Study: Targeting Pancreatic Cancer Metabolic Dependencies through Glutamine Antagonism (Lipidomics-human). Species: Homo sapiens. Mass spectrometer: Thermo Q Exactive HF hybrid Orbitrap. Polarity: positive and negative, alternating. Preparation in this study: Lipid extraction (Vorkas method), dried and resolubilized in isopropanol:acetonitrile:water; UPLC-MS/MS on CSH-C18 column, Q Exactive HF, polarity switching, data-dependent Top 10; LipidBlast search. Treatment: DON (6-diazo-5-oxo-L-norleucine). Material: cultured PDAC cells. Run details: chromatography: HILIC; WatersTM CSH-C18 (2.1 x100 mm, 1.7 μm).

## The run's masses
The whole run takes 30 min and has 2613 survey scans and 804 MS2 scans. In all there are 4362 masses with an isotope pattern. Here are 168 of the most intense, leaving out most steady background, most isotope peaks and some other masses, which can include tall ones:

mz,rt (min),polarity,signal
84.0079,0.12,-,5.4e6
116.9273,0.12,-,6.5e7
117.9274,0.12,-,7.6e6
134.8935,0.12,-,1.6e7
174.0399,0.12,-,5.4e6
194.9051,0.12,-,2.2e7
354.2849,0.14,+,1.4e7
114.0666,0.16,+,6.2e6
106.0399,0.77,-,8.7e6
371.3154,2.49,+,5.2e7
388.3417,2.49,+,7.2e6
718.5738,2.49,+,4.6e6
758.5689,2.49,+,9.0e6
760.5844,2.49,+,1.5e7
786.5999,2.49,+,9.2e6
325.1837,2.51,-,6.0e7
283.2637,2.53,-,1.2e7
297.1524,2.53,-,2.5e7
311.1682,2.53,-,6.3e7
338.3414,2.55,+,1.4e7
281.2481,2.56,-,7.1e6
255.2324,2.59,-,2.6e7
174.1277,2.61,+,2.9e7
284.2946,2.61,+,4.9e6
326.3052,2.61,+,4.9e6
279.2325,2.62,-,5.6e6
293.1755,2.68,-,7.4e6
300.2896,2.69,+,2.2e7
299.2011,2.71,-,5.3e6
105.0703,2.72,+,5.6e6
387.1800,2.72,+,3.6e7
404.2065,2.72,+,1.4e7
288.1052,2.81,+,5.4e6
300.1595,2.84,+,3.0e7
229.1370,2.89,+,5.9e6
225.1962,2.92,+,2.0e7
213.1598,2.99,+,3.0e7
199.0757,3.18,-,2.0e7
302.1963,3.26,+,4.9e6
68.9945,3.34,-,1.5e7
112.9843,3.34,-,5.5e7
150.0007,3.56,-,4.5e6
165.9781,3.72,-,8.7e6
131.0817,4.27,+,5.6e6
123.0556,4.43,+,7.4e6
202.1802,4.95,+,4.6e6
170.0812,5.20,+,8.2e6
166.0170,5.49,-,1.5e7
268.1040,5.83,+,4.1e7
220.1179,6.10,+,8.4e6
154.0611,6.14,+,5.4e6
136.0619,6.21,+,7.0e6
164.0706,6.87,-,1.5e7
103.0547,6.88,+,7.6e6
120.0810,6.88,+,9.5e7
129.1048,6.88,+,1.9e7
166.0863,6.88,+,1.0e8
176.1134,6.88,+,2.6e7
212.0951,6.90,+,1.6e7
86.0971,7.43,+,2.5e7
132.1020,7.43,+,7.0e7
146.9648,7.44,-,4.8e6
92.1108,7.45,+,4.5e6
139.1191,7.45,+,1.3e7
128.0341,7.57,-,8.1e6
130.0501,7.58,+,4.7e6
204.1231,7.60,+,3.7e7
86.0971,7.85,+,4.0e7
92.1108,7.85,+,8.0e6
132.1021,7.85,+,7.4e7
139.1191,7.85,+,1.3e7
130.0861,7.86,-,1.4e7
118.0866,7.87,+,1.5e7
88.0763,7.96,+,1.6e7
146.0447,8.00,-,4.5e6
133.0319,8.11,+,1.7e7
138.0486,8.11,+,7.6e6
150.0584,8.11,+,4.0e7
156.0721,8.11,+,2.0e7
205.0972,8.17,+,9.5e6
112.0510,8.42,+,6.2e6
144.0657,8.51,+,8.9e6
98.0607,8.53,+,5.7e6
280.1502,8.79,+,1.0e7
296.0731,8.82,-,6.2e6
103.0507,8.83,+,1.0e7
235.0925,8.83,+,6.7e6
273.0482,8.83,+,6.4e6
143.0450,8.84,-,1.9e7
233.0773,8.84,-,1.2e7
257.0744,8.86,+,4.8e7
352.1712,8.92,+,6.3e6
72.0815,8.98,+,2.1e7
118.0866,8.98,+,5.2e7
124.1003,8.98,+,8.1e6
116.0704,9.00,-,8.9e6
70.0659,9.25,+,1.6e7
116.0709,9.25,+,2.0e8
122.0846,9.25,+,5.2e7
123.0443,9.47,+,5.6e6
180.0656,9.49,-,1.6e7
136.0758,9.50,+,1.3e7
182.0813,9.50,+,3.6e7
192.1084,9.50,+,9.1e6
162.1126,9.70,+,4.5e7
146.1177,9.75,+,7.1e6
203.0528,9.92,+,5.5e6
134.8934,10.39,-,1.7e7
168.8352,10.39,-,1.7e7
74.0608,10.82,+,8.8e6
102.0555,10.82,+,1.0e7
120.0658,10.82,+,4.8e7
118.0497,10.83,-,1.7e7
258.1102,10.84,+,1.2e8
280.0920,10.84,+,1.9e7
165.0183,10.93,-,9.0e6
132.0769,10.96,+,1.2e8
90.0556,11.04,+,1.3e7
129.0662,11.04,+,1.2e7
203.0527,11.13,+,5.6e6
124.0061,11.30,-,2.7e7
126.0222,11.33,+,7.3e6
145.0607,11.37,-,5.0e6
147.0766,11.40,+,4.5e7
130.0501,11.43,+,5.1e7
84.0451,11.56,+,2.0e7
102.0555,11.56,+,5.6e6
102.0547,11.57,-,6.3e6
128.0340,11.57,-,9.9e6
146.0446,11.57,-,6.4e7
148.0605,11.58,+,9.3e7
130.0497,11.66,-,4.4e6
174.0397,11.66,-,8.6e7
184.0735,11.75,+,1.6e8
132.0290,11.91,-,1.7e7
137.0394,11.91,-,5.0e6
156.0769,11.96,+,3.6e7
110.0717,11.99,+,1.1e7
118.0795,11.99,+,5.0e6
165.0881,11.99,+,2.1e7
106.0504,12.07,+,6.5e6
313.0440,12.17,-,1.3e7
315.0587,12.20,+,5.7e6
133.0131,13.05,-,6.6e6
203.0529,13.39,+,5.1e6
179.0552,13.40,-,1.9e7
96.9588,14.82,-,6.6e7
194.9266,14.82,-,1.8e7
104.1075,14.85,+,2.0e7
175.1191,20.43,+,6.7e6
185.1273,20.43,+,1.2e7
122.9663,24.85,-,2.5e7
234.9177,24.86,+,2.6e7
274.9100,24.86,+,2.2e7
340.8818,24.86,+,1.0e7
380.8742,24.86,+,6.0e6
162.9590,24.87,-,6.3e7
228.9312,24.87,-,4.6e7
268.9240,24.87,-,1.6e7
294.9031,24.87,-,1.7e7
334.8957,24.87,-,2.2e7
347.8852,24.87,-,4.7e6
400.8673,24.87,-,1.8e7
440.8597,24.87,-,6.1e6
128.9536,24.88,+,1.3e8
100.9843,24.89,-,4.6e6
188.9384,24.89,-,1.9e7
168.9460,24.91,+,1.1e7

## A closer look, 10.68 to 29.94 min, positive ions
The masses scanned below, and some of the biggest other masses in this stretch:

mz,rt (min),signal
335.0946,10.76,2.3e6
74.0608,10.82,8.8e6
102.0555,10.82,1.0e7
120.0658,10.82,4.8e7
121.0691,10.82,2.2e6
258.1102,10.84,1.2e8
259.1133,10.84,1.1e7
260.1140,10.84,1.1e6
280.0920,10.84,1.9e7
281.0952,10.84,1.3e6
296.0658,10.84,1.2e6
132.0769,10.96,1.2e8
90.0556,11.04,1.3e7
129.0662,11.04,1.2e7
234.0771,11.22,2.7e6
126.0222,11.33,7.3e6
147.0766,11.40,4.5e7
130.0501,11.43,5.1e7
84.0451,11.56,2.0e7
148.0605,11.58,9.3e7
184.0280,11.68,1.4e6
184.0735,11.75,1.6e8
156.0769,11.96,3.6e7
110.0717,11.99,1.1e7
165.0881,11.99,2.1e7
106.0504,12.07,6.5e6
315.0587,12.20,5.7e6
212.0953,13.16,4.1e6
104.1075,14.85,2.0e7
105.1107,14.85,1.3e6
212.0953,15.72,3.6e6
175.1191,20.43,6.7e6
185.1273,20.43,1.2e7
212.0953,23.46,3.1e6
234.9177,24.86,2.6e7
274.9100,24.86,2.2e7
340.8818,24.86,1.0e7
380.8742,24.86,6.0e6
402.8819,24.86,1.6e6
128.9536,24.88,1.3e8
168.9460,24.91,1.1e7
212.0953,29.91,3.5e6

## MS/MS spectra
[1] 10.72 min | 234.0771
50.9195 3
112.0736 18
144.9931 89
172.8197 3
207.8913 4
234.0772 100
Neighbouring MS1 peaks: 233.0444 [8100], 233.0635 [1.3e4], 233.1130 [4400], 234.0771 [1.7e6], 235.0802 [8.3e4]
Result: Tentative composition C7H17NNaO4S+.
Peaks: 234.0772: C7H17NNaO4S+ precursor | 144.9931: C3H6NaO3S+ (loss of C4H11NO) | 112.0736: C4H11NNaO+
Ranked candidates for C7H17NO4S [M+Na]+: C[N+](C)(CCO)CCCS(=O)(=O)[O-] (0.22) | not listed (0.78)

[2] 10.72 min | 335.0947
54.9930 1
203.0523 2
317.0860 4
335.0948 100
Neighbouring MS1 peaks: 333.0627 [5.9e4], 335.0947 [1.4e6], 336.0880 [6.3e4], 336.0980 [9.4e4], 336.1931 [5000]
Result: Tentative composition C11H20NaO10+. A better scan would help confirm this.
Peaks: 335.0948: C11H20NaO10+ precursor | 317.0860: C11H18NaO9+ (loss of H2O)
Ranked candidates for C11H20O10 [M+Na]+: OCC1OC(O)(CO)C(OC2OCC(O)C(O)C2O)C1O (0.16) | Vicianose, OC1COC(OCC2OC(O)C(O)C(O)C2O)C(O)C1O (0.08) | sambubiose, OCC1OC(O)C(OC2OCC(O)C(O)C2O)C(O)C1O (0.08) | O=CC(O)C(O)C(O)C(O)COC1OC(CO)C(O)C1O (0.05) | Arabino-galactose, OCC1OC(O)C(O)C(OC2OCC(O)C(O)C2O)C1O (0.03) | not listed (0.60)

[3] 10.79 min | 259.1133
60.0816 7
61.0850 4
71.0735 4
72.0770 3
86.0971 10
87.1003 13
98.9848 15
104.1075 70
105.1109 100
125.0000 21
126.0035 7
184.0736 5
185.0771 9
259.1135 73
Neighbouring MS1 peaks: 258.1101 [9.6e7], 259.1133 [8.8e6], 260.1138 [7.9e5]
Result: Ion formula C8H21NO6P+; adduct and structure open. What was isolated is the M+1 isotope of that ion.

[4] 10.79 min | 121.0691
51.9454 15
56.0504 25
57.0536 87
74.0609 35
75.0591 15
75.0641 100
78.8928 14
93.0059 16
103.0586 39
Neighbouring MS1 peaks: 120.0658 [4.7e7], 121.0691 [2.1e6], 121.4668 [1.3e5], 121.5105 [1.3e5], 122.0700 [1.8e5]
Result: Neutral losses: H2O to 103.0586, CH2O2 to 75.0641, CH2O2 + H2O to 57.0536.

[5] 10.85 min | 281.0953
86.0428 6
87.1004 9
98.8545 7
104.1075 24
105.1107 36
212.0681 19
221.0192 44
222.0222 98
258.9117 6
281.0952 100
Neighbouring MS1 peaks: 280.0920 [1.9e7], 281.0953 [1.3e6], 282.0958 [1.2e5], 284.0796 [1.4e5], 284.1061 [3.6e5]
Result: Ion formula C8H20NNaO6P+; adduct and structure open. What was isolated is the M+1 isotope of that ion.

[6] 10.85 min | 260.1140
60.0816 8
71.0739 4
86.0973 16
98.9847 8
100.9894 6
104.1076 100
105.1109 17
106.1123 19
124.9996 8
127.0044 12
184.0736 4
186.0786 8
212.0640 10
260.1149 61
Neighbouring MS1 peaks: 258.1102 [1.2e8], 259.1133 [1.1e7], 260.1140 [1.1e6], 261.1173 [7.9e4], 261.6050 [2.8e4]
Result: Candidate ion formulas, none certain: C12H22NOS2+ 0.11.

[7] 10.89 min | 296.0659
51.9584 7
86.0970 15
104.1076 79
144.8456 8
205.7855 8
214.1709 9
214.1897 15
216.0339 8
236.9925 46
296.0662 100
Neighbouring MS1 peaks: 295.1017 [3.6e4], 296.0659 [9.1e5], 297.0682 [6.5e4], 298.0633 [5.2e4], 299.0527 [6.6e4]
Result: Likely Glycero-3-phosphocholine, C[N+](C)(C)CCOP(=O)([O-])OCC(O)CO (C8H20NO6P, [M+K]+).
Peaks: 296.0662: C8H20KNO6P+ precursor | 236.9925: C5H11KO6P+ (*CCOP(=O)([O-])OCC(O)CO) | 104.1076: C5H14NO+ choline | 86.0970: C5H12N+
Ranked candidates for C8H20NO6P [M+K]+: Glycero-3-phosphocholine, C[N+](C)(C)CCOP(=O)([O-])OCC(O)CO (0.83) | not listed (0.17)

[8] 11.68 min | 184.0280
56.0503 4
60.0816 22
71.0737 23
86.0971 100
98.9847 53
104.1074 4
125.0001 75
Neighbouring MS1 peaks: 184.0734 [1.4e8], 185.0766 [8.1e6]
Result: Unknown. The spectrum may be mixed.

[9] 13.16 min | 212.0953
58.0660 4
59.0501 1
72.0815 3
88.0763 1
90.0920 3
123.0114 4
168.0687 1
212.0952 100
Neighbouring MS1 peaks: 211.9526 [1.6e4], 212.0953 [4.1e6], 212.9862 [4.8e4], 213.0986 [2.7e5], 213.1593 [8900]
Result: Ion formula C7H18NO4S+; adduct and structure open.
Peaks: 212.0952: C7H18NO4S+ precursor | 168.0687: C5H14NO3S+ (loss of C2H4O) | 123.0114: C3H7O3S+ (loss of C4H11NO) | 90.0920: C4H12NO+ | 88.0763: C4H10NO+ | 72.0815: C4H10N+ | 59.0501: C3H7O+ | 58.0660: C3H8N+

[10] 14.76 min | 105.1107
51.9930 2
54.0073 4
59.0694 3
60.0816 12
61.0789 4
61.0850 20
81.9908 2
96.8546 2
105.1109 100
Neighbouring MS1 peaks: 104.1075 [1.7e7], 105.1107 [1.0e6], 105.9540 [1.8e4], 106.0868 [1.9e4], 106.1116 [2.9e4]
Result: Neutral losses: C2H6O to 59.0694.

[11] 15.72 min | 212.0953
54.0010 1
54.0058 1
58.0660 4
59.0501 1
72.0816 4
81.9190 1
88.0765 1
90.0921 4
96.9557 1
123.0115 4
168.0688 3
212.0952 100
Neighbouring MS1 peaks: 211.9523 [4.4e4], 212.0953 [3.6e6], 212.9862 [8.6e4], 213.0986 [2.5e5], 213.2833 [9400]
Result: Ion formula C7H18NO4S+; adduct and structure open.
Peaks: 212.0952: C7H18NO4S+ precursor | 168.0688: C5H14NO3S+ (loss of C2H4O) | 123.0115: C3H7O3S+ (loss of C4H11NO) | 90.0921: C4H12NO+ | 88.0765: C4H10NO+ | 72.0816: C4H10N+ | 59.0501: C3H7O+ | 58.0660: C3H8N+

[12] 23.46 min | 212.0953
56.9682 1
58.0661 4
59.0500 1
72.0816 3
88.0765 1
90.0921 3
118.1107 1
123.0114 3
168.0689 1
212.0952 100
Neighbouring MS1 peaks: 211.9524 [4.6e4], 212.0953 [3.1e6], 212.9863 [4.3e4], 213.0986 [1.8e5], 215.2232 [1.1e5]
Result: Ion formula C7H18NO4S+; adduct and structure open. Class: Organic sulfonic acids and derivatives.
Peaks: 212.0952: C7H18NO4S+ precursor | 168.0689: C5H14NO3S+ (loss of C2H4O) | 123.0114: C3H7O3S+ (loss of C4H11NO) | 90.0921: C4H12NO+ | 88.0765: C4H10NO+ | 72.0816: C4H10N+ | 59.0500: C3H7O+ | 58.0661: C3H8N+

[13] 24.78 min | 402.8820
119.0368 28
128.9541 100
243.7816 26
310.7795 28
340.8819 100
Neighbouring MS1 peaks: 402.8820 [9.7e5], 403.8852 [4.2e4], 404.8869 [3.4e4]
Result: Likely inorganic or metal-containing ion.

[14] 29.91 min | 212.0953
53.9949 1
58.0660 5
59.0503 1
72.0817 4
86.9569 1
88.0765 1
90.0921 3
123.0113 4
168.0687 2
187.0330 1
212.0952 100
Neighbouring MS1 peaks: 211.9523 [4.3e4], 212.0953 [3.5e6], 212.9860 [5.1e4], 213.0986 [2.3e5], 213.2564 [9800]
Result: Ion formula C7H18NO4S+; adduct and structure open.
Peaks: 212.0952: C7H18NO4S+ precursor | 168.0687: C5H14NO3S+ (loss of C2H4O) | 123.0113: C3H7O3S+ (loss of C4H11NO) | 90.0921: C4H12NO+ | 88.0765: C4H10NO+ | 72.0817: C4H10N+ | 59.0503: C3H7O+ | 58.0660: C3H8N+

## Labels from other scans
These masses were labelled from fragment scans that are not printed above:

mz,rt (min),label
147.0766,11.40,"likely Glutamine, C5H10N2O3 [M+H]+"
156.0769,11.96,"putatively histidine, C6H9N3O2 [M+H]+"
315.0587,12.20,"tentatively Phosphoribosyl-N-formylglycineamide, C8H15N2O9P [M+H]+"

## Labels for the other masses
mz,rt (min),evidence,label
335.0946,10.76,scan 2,tentatively C11H20NaO10+
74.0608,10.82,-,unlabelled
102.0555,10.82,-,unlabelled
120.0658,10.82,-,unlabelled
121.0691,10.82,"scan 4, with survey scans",probably an isotope peak of 120.0658
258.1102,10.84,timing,probably [M+H]+ of the molecule that gives 296.0658 (likely Glycero-3-phosphocholine)
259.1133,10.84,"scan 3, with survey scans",probably an isotope peak of 258.1102
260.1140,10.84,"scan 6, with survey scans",probably an isotope peak of 258.1102
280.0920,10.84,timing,probably [M+Na]+ of the molecule that gives 296.0658 (likely Glycero-3-phosphocholine)
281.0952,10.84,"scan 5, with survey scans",probably an isotope peak of 280.0920
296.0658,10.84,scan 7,"likely Glycero-3-phosphocholine, C8H20NO6P [M+K]+"
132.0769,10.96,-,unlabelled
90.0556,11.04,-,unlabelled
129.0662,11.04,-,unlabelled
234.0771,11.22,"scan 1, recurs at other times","tentatively C7H17NNaO4S+ (perhaps background, or a peak's tail)"
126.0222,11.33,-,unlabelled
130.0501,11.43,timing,probably [M+H-NH3]+ of the molecule that gives 147.0766 (likely Glutamine)
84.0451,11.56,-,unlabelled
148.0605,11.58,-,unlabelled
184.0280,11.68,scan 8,unlabelled
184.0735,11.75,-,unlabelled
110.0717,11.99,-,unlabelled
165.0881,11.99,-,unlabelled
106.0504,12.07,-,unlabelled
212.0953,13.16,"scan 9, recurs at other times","C7H18NO4S+ (perhaps background, or a peak's tail)"
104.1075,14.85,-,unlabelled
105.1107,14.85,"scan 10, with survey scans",probably an isotope peak of 104.1075
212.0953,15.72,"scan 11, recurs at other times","C7H18NO4S+ (perhaps background, or a peak's tail)"
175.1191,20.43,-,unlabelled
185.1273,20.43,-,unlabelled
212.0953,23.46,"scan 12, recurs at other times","C7H18NO4S+ (perhaps background, or a peak's tail)"
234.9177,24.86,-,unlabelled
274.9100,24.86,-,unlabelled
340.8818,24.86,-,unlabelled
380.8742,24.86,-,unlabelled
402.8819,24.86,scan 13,probably an inorganic or metal-containing ion
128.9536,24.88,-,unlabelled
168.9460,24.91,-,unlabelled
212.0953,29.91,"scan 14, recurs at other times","C7H18NO4S+ (perhaps background, or a peak's tail)"

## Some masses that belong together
- At 10.84 min, 3 masses probably come from one molecule, likely Glycero-3-phosphocholine (C8H20NO6P): 296.0658 [M+K]+, 258.1102 [M+H]+ and 280.0920 [M+Na]+.
- At 11.40 min, 2 masses probably come from one molecule, likely Glutamine (C5H10N2O3): 147.0766 [M+H]+ and 130.0501 [M+H-NH3]+.